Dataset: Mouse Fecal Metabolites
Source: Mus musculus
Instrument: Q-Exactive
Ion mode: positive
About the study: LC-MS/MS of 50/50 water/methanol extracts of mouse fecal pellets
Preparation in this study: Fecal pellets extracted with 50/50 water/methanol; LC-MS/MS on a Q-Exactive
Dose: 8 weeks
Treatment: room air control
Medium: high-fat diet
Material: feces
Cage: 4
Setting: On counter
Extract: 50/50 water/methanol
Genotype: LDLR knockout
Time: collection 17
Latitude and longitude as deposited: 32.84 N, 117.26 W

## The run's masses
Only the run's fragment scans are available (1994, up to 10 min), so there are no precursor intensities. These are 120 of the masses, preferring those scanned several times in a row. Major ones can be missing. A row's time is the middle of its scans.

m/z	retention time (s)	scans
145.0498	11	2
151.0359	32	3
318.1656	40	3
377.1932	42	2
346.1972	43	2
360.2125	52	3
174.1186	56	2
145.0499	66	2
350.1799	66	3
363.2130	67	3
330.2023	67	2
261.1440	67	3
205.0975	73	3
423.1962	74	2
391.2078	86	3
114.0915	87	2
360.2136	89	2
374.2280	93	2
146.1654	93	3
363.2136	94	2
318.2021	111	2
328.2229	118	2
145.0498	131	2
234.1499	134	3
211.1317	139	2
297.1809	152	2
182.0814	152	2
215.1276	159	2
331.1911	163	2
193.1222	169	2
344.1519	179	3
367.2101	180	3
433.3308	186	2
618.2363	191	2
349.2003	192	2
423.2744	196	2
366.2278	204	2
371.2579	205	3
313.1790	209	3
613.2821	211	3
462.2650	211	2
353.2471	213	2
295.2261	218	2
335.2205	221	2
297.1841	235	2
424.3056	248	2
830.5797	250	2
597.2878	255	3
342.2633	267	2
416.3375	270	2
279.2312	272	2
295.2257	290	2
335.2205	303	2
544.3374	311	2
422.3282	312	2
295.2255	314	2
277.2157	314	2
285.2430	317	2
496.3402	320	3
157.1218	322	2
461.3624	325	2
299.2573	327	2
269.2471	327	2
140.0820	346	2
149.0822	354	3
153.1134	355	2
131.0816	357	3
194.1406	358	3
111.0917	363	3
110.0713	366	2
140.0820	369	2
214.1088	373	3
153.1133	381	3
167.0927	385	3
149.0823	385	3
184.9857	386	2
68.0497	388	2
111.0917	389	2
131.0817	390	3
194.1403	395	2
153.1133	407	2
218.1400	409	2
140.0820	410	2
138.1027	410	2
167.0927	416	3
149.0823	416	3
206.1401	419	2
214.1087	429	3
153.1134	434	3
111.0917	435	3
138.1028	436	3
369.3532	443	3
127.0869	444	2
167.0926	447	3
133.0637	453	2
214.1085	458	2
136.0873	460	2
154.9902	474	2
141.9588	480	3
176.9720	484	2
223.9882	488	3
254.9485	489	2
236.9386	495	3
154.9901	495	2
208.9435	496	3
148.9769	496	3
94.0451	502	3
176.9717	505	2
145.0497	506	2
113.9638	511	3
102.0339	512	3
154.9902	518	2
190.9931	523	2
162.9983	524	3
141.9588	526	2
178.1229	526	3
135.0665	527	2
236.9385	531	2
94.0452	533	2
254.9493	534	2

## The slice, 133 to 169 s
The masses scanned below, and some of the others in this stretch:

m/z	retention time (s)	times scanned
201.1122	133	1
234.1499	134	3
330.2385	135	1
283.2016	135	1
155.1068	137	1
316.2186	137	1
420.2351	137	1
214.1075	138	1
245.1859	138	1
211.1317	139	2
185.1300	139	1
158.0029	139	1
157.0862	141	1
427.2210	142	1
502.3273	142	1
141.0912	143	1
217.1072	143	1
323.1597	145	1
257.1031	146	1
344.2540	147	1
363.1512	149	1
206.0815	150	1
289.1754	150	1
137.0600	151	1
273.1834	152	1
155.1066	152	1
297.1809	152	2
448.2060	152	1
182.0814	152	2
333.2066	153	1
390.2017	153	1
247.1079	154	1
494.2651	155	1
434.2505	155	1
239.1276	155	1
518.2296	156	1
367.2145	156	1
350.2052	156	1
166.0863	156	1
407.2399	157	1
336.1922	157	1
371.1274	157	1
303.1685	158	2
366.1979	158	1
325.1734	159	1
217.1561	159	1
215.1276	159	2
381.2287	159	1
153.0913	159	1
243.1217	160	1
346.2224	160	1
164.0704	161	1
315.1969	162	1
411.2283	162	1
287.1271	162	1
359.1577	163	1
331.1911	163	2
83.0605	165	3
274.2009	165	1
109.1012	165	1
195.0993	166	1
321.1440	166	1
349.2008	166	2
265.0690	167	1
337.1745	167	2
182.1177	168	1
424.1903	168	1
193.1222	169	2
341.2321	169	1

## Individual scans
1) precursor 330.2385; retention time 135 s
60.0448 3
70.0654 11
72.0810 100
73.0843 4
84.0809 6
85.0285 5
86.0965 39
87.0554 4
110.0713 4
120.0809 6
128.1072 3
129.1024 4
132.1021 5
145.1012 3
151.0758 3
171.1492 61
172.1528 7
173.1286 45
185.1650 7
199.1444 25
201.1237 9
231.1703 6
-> Likely formula C16H31N3O4 ([M+H]+, ion C16H32N3O4+).
Peak assignments:
70.0654 C4H8N+
72.0810 C4H10N+
84.0809 C5H10N+
85.0285 C4H5O2+
86.0965 C5H12N+
120.0809 C8H10N+
132.1021 C6H14NO2+
171.1492 C9H19N2O+
173.1286 C8H17N2O2+
185.1650 C10H21N2O+
199.1444 C10H19N2O2+
201.1237 C9H17N2O3+
231.1703 C11H23N2O3+

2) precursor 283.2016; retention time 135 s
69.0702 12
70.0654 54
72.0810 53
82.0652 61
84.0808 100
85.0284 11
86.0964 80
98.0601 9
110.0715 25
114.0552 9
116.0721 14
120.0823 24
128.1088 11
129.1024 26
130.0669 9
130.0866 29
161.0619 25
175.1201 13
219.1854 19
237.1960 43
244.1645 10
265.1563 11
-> Composition C15H27N2O3+; not identified further.
Peak assignments:
69.0702 C5H9+
70.0654 C4H8N+
72.0810 C4H10N+
82.0652 C5H8N+
84.0808 C5H10N+
85.0284 C4H5O2+
86.0964 C5H12N+
98.0601 C5H8NO+
114.0552 C5H8NO2+
129.1024 C6H13N2O+
130.0866 C6H12NO2+
219.1854 C14H23N2+
237.1960 C14H25N2O+

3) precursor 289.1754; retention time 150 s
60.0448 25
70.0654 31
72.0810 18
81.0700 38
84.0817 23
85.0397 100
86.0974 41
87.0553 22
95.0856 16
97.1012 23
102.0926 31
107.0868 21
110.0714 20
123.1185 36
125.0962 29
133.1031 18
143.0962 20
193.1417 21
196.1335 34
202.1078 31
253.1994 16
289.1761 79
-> Neutral losses: HCl to 253.1994, C8H13NO5 to 86.0974. By mass alone: 102.0926 C5H12NO+, 97.1012 C7H13+, 95.0856 C7H11+, 87.0553 C3H7N2O+, 86.0974 C5H12N+, 85.0397 C3H5N2O+, 84.0817 C5H10N+, 81.0700 C6H9+, 72.0810 C4H10N+, 70.0654 C4H8N+, 60.0448 C2H6NO+. Possible markers: 86.0974 (leucine or isoleucine immonium), 84.0817 (lysine or pipecolate immonium), 70.0654 (proline immonium). Ranked ion formulas (unconfirmed): C13H25N2O5+, score 0.18. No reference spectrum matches.

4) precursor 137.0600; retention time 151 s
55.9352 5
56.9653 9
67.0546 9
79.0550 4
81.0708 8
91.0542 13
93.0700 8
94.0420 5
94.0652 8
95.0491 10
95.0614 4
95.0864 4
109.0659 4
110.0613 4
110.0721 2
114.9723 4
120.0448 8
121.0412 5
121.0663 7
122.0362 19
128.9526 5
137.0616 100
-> Neutral losses: CO to 109.0659, C2H2O to 95.0491, CO2 to 93.0700, CH2O2 to 91.0542. Ranked ion formulas (unconfirmed): C8H9O2+, score 0.91. Under C8H9O2+: fragments: 109.0659 C7H9O+, 95.0491 C6H7O+, 93.0700 C7H9+, 91.0542 C7H7+, 81.0708 C6H9+, 79.0550 C6H7+, 67.0546 C5H7+. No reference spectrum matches.

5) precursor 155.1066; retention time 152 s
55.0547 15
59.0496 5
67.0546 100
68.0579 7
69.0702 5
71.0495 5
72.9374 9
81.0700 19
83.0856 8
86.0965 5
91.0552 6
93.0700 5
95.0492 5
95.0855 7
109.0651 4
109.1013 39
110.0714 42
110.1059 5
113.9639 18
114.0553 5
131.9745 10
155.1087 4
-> Likely formula C9H14O2 ([M+H]+, ion C9H15O2+).
Peak assignments:
55.0547 C4H7+
59.0496 C3H7O+
67.0546 C5H7+
69.0702 C5H9+
71.0495 C4H7O+
81.0700 C6H9+
83.0856 C6H11+
91.0552 C7H7+
93.0700 C7H9+
95.0492 C6H7O+
95.0855 C7H11+
109.0651 C7H9O+
109.1013 C8H13+

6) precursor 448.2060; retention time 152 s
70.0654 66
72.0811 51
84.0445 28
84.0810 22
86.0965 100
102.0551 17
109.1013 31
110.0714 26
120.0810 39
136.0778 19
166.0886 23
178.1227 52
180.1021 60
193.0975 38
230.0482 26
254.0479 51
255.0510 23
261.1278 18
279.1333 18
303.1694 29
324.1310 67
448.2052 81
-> Best ion formula, uncertain: C20H31N3NaO7+. Another ion of the same compound would help confirm this.
Peak assignments:
70.0654 C4H8N+
72.0811 C4H10N+
84.0445 C4H6NO+
84.0810 C5H10N+
86.0965 C5H12N+
102.0551 C4H8NO2+
109.1013 C8H13+
110.0714 C5H8N3+
120.0810 C8H10N+
178.1227 C11H16NO+
180.1021 C10H14NO2+
261.1278 C19H17O+
448.2052 C20H31N3NaO7+ precursor

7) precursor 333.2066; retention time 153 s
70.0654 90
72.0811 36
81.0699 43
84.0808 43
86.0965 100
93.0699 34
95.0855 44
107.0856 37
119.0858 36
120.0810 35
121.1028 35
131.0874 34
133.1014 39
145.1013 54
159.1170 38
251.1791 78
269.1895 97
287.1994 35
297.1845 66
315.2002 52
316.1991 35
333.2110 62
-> Neutral losses: 2 H2O to 297.1845, CH2O2 + H2O to 269.1895. By mass alone: 159.1170 C12H15+, 145.1013 C11H13+, 133.1014 C10H13+, 120.0810 C8H10N+, 119.0858 C9H11+, 107.0856 C8H11+, 95.0855 C7H11+, 93.0699 C7H9+, 86.0965 C5H12N+, 84.0808 C5H10N+, 81.0699 C6H9+, 72.0811 C4H10N+, 70.0654 C4H8N+. Possible markers: 120.0810 (phenylalanine immonium), 86.0965 (leucine or isoleucine immonium), 84.0808 (lysine or pipecolate immonium). Ranked ion formulas (unconfirmed): C21H25N4+, score 0.14. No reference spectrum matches.

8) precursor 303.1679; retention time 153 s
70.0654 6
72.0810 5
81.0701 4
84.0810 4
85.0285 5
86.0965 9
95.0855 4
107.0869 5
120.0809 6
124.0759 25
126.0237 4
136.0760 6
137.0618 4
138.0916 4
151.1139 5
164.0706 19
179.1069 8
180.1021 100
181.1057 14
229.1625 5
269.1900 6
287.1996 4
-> Best ion formula, uncertain: C17H23N2O3+.
Peak assignments:
70.0654 C4H8N+
72.0810 C4H10N+
81.0701 C6H9+
85.0285 C4H5O2+
86.0965 C5H12N+
120.0809 C8H10N+
124.0759 C7H10NO+
136.0760 C8H10NO+
138.0916 C8H12NO+
164.0706 C9H10NO2+
179.1069 C11H15O2+
180.1021 C10H14NO2+

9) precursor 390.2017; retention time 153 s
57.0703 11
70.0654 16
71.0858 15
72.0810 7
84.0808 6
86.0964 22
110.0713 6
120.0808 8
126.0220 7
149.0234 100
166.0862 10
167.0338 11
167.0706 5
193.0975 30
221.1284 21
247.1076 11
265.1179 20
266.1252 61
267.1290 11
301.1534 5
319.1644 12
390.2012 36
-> Ranked ion formulas (unconfirmed): C20H28N3O5+, score 0.68. If right, neutral C20H27N3O5, [M+H]+. Under C20H28N3O5+: assigned product ions: 319.1644 C17H23N2O4+, 301.1534 C17H21N2O3+, 265.1179 C13H17N2O4+, 247.1076 C13H15N2O3+, 221.1284 C12H17N2O2+, 193.0975 C10H13N2O2+, 167.0706 C9H11O3+, 167.0338 C8H7O4+, 166.0862 C9H12NO2+, 149.0234 C8H5O3+, 120.0808 C8H10N+, 110.0713 C5H8N3+, 86.0964 C5H12N+, 84.0808 C5H10N+, 72.0810 C4H10N+, 71.0858 C5H11+, 70.0654 C4H8N+, 57.0703 C4H9+. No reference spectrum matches.

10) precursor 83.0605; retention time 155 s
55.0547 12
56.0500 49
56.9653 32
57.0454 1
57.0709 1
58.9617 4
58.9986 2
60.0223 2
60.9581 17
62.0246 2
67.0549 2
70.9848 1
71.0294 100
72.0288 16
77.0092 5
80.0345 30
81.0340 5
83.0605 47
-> Composition C4H7N2+; not identified further. A better scan would help confirm this. Some main peaks are unassigned, so the spectrum may be mixed.

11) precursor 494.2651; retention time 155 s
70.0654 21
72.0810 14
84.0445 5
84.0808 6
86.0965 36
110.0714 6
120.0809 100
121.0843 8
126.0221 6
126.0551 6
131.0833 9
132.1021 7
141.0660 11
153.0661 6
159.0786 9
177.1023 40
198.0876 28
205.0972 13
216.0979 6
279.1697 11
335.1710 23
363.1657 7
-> Best ion formula, uncertain: C23H36N5O7+.
Peak assignments:
70.0654 C4H8N+
72.0810 C4H10N+
84.0445 C4H6NO+
84.0808 C5H10N+
86.0965 C5H12N+
110.0714 C5H8N3+
120.0809 C8H10N+
126.0551 C6H8NO2+
132.1021 C6H14NO2+
141.0660 C6H9N2O2+
153.0661 C7H9N2O2+
177.1023 C10H13N2O+
198.0876 C8H12N3O3+
205.0972 C11H13N2O2+
216.0979 C8H14N3O4+
279.1697 C15H23N2O3+
335.1710 C16H23N4O4+
363.1657 C17H23N4O5+

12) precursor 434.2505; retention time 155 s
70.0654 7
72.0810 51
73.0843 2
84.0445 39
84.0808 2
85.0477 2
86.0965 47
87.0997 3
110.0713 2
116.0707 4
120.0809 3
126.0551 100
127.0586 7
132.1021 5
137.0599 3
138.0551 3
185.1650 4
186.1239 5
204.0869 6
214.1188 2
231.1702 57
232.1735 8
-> Likely formula C19H35N3O8 ([M+H]+, ion C19H36N3O8+).
Peak assignments:
70.0654 C4H8N+
72.0810 C4H10N+
84.0445 C4H6NO+
86.0965 C5H12N+
126.0551 C6H8NO2+
132.1021 C6H14NO2+
186.1239 C8H16N3O2+
204.0869 C8H14NO5+
231.1702 C11H23N2O3+

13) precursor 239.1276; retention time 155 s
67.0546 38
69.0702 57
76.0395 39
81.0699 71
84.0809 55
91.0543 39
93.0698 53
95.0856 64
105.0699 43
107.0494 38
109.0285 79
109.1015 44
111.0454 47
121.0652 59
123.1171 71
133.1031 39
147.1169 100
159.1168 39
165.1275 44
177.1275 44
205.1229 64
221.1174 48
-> Neutral losses: H2O to 221.1174, C2H2O3 to 165.1275, C6H10O4 to 93.0698. By mass alone: 159.1168 C12H15+, 147.1169 C11H15+, 123.1171 C9H15+, 109.1015 C8H13+, 105.0699 C8H9+, 95.0856 C7H11+, 93.0698 C7H9+, 91.0543 C7H7+, 84.0809 C5H10N+, 81.0699 C6H9+, 76.0395 C2H6NO2+, 69.0702 C5H9+, 67.0546 C5H7+. Possible markers: 91.0543 (benzyl or tropylium), 84.0809 (lysine or pipecolate immonium). No confident formula. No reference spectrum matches.

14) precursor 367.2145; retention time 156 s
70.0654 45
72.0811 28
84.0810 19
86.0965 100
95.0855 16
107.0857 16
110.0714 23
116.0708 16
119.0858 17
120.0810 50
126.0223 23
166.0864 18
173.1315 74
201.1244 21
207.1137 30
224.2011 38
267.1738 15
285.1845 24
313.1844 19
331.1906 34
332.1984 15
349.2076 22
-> Neutral losses: 3 H2O to 313.1844. By mass alone: 120.0810 C8H10N+, 119.0858 C9H11+, 116.0708 C5H10NO2+, 107.0857 C8H11+, 95.0855 C7H11+, 86.0965 C5H12N+, 84.0810 C5H10N+, 72.0811 C4H10N+, 70.0654 C4H8N+. Possible markers: 120.0810 (phenylalanine immonium), 86.0965 (leucine or isoleucine immonium), 84.0810 (lysine or pipecolate immonium). No confident formula. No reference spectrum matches.

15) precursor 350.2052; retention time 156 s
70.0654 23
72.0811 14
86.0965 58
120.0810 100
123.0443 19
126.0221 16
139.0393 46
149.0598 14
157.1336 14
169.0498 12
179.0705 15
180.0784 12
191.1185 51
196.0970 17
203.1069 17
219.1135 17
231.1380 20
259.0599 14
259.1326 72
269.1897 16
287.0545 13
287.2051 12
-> Likely formula C18H27N3O4 ([M+H]+, ion C18H28N3O4+). A better scan would help confirm this.
Peak assignments:
70.0654 C4H8N+
72.0811 C4H10N+
86.0965 C5H12N+
120.0810 C8H10N+
123.0443 C7H7O2+
139.0393 C7H7O3+
149.0598 C9H9O2+
157.1336 C8H17N2O+
169.0498 C8H9O4+
179.0705 C10H11O3+
180.0784 C10H12O3+•
191.1185 C11H15N2O+
196.0970 C10H14NO3+
203.1069 C13H15O2+
219.1135 C12H15N2O2+
231.1380 C15H19O2+
259.1326 C16H19O3+
269.1897 C17H23N3+•
Possible structures for C18H27N3O4 [M+H]+ (probability):
Ala-Ile-Phe, CCC(C)C(NC(=O)C(C)N)C(=O)NC(Cc1ccccc1)C(=O)O (7%)
Leu-Ala-Phe, CC(C)CC(N)C(=O)NC(C)C(=O)NC(Cc1ccccc1)C(=O)O (4%)
none of these (89%)

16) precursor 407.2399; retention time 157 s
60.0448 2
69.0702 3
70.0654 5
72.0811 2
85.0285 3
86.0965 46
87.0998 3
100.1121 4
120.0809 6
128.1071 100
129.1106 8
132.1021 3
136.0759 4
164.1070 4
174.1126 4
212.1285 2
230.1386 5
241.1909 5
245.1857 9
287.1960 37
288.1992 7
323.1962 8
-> By mass alone: 120.0809 C8H10N+, 86.0965 C5H12N+. Possible markers: 86.0965 (leucine or isoleucine immonium). Ranked ion formulas (unconfirmed): C18H35N2O8+, score 0.13. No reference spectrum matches.

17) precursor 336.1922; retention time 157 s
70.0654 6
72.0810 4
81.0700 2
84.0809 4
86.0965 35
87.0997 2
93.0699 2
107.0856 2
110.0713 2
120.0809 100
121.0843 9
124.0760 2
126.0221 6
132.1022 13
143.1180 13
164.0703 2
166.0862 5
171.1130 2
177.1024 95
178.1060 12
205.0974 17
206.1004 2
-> Tentatively Gly-Leu-Phe, CC(C)CC(NC(=O)CN)C(=O)NC(Cc1ccccc1)C(=O)O or a related isomer (C17H25N3O4, [M+H]+).
Peak assignments:
70.0654 C4H8N+
84.0809 C5H10N+
86.0965 C5H12N+
120.0809 C8H10N+
132.1022 C6H14NO2+
143.1180 C7H15N2O+
166.0862 C9H12NO2+
177.1024 C10H13N2O+
205.0974 C11H13N2O2+
Possible structures for C17H25N3O4 [M+H]+ (probability):
Gly-Leu-Phe, CC(C)CC(NC(=O)CN)C(=O)NC(Cc1ccccc1)C(=O)O (29%)
Gly-Phe-Leu, CC(C)CC(NC(=O)C(Cc1ccccc1)NC(=O)CN)C(=O)O (5%)
Gly-Phe-Ile, CCC(C)C(NC(=O)C(Cc1ccccc1)NC(=O)CN)C(=O)O (5%)
Gly-Ile-Phe, CCC(C)C(NC(=O)CN)C(=O)NC(Cc1ccccc1)C(=O)O (5%)
none of these (56%)

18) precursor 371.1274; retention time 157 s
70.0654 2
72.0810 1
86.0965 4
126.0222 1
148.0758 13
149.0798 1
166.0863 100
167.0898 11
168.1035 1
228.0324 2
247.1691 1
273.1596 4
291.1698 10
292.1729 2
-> Ranked ion formulas (unconfirmed): C16H23N2O6S+, score 0.36. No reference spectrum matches.

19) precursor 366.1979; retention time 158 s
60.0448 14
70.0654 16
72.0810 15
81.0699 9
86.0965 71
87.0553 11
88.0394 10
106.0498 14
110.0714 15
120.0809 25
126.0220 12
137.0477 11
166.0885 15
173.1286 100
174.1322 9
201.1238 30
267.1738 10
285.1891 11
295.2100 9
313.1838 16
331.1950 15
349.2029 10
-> By mass alone: 120.0809 C8H10N+, 106.0498 C3H8NO3+, 88.0394 C3H6NO2+, 87.0553 C3H7N2O+, 86.0965 C5H12N+, 81.0699 C6H9+, 72.0810 C4H10N+, 70.0654 C4H8N+, 60.0448 C2H6NO+. Possible markers: 120.0809 (phenylalanine immonium), 86.0965 (leucine or isoleucine immonium), 70.0654 (proline immonium). No confident formula. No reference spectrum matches.

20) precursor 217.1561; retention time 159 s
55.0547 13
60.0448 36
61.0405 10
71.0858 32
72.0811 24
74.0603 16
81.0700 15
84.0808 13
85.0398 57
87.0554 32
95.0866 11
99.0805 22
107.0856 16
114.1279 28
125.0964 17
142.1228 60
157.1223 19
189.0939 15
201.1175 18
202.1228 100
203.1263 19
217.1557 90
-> Likely formula C10H20N2O3 ([M+H]+, ion C10H21N2O3+). A better scan would help confirm this.
Peak assignments:
55.0547 C4H7+
60.0448 C2H6NO+
71.0858 C5H11+
72.0811 C4H10N+
74.0603 C3H8NO+
81.0700 C6H9+
84.0808 C5H10N+
85.0398 C3H5N2O+
87.0554 C3H7N2O+
95.0866 C7H11+
99.0805 C6H11O+
107.0856 C8H11+
114.1279 C7H16N+
125.0964 C8H13O+
142.1228 C8H16NO+
157.1223 C9H17O2+
217.1557 C10H21N2O3+ precursor

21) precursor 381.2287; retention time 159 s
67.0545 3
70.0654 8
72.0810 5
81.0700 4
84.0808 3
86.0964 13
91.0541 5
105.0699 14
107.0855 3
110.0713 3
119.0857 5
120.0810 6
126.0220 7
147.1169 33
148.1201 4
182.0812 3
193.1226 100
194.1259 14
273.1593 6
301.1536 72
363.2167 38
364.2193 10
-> Neutral losses: H2O to 363.2167. By mass alone: 147.1169 C11H15+, 120.0810 C8H10N+, 119.0857 C9H11+, 105.0699 C8H9+, 91.0541 C7H7+, 86.0964 C5H12N+, 70.0654 C4H8N+. No confident formula. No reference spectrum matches.

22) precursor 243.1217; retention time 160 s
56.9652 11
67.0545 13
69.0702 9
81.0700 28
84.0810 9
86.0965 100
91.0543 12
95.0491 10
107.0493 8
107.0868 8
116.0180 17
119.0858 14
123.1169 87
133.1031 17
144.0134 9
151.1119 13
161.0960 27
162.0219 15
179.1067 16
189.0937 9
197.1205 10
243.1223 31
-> Neutral losses: CH2O2 + H2O to 179.1067, C6H10O5 to 81.0700. By mass alone: 123.1169 C9H15+, 119.0858 C9H11+, 91.0543 C7H7+, 86.0965 C5H12N+, 84.0810 C5H10N+, 81.0700 C6H9+, 69.0702 C5H9+, 67.0545 C5H7+. Possible markers: 86.0965 (leucine or isoleucine immonium). No confident formula. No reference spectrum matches.

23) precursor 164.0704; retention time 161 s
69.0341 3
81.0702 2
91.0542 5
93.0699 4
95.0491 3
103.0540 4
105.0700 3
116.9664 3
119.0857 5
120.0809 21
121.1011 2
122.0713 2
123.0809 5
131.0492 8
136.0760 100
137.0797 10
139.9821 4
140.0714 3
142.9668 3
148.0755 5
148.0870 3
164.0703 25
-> Tentatively Tyrosine, NC(Cc1ccc(O)cc1)C(=O)O or a related isomer (C9H11NO3, [M+H-H2O]+).
Peak assignments:
91.0542 C7H7+
103.0540 C8H7+
120.0809 C8H10N+
136.0760 C8H10NO+
164.0703 C9H10NO2+ precursor
Possible structures for C9H11NO3 [M+H-H2O]+ (probability):
Tyrosine, NC(Cc1ccc(O)cc1)C(=O)O (7%)
3-Hydroxyphenylalanine, NC(Cc1cccc(O)c1)C(=O)O (3%)
none of these (90%)

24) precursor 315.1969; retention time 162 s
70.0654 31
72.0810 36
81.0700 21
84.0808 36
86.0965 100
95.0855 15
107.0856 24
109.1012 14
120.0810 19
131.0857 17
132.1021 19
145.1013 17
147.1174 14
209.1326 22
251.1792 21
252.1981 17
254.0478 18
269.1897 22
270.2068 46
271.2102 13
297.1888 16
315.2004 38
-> By mass alone: 147.1174 C11H15+, 145.1013 C11H13+, 131.0857 C10H11+, 120.0810 C8H10N+, 109.1012 C8H13+, 107.0856 C8H11+, 95.0855 C7H11+, 86.0965 C5H12N+, 84.0808 C5H10N+, 81.0700 C6H9+, 72.0810 C4H10N+, 70.0654 C4H8N+. Possible markers: 120.0810 (phenylalanine immonium), 86.0965 (leucine or isoleucine immonium), 84.0808 (lysine or pipecolate immonium). No confident formula. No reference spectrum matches.

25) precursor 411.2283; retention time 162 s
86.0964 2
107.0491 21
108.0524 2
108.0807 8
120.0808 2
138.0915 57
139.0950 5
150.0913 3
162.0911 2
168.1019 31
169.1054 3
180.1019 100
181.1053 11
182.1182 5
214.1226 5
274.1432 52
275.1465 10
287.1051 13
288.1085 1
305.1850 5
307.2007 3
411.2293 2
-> Likely formula C24H30N2O4 ([M+H]+, ion C24H31N2O4+).
Peak assignments:
107.0491 C7H7O+
108.0807 C7H10N+
138.0915 C8H12NO+
168.1019 C9H14NO2+
180.1019 C10H14NO2+
182.1182 C10H16NO2+
214.1226 C14H16NO+
274.1432 C16H20NO3+
305.1850 C17H25N2O3+
411.2293 C24H31N2O4+ precursor

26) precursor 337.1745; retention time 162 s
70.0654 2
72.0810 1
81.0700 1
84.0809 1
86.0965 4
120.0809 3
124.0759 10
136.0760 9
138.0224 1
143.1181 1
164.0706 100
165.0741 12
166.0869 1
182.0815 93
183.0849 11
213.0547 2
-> Likely formula C17H24N2O5 ([M+H]+, ion C17H25N2O5+). A better scan would help confirm this.
Peak assignments:
86.0965 C5H12N+
124.0759 C7H10NO+
136.0760 C8H10NO+
164.0706 C9H10NO2+
182.0815 C9H12NO3+

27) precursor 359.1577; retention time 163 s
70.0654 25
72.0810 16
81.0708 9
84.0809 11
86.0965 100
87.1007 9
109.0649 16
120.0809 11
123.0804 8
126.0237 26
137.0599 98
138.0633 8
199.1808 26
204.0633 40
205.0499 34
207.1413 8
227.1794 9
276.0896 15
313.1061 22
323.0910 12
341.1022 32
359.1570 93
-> Elutes with scan 26, and the two masses fit one molecule, C17H24N2O5, as [M+H]+ there and [M+Na]+ here. That would make the ion C17H24N2NaO5+.
Peak assignments:
70.0654 C4H8N+
72.0810 C4H10N+
81.0708 C6H9+
84.0809 C5H10N+
86.0965 C5H12N+
109.0649 C7H9O+
120.0809 C8H10N+
123.0804 C8H11O+
137.0599 C8H9O2+
204.0633 C9H11NNaO3+
205.0499 C11H9O4+
313.1061 C16H18NaO5+
359.1570 C17H24N2NaO5+ precursor

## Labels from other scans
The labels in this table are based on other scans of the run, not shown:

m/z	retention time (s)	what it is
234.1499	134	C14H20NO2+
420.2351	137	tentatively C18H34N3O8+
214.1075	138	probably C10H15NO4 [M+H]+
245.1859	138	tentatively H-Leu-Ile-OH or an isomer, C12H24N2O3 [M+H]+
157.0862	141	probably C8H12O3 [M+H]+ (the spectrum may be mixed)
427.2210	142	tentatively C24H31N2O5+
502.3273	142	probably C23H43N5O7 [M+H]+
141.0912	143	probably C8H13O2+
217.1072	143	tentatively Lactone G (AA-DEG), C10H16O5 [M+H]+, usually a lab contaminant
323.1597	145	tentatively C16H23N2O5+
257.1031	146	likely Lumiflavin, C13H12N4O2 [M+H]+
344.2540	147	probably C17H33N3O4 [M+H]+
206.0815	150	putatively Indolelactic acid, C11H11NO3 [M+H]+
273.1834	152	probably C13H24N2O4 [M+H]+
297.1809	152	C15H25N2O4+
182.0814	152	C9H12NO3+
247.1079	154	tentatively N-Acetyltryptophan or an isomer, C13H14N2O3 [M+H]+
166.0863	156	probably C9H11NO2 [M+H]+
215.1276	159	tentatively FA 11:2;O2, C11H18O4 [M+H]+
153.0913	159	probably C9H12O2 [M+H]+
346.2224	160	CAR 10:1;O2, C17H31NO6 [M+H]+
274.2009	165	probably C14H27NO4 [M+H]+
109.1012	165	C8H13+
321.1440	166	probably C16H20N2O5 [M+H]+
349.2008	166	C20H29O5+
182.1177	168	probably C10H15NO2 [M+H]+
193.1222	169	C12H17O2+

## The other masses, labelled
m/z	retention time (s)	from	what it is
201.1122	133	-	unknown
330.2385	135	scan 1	probably C16H31N3O4 [M+H]+
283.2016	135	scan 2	C15H27N2O3+
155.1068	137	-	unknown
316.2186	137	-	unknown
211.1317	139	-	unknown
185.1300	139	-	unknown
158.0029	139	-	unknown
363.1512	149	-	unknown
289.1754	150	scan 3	unknown
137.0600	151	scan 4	unknown
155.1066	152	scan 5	probably C9H14O2 [M+H]+
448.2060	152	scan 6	tentatively C20H31N3NaO7+
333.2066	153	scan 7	unknown
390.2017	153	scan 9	unknown
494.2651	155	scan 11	tentatively C23H36N5O7+
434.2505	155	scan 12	probably C19H35N3O8 [M+H]+
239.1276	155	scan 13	unknown
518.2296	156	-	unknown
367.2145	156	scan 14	unknown
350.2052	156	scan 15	probably C18H27N3O4 [M+H]+
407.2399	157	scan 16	unknown
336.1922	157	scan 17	tentatively Gly-Leu-Phe or an isomer, C17H25N3O4 [M+H]+
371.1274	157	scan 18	unknown
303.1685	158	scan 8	tentatively C17H23N2O3+
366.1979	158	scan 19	unknown
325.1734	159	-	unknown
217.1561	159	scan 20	probably C10H20N2O3 [M+H]+
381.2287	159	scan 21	unknown
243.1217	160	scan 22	unknown
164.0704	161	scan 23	tentatively Tyrosine or an isomer, C9H11NO3 [M+H-H2O]+
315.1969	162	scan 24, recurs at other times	unknown (perhaps background, or a peak's tail)
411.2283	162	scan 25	probably C24H30N2O4 [M+H]+
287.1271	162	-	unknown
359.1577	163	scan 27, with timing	probably [M+Na]+ of the molecule that gives 337.1745 (C17H24N2O5)
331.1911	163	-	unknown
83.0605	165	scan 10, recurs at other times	probably C4H7N2+ (the spectrum may be mixed) (perhaps background, or a peak's tail)
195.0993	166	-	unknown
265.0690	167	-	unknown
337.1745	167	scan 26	probably C17H24N2O5 [M+H]+
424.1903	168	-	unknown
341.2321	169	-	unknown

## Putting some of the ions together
- At 167 s, 2 masses probably come from one molecule, C17H24N2O5: 337.1745 [M+H]+ and 359.1577 [M+Na]+.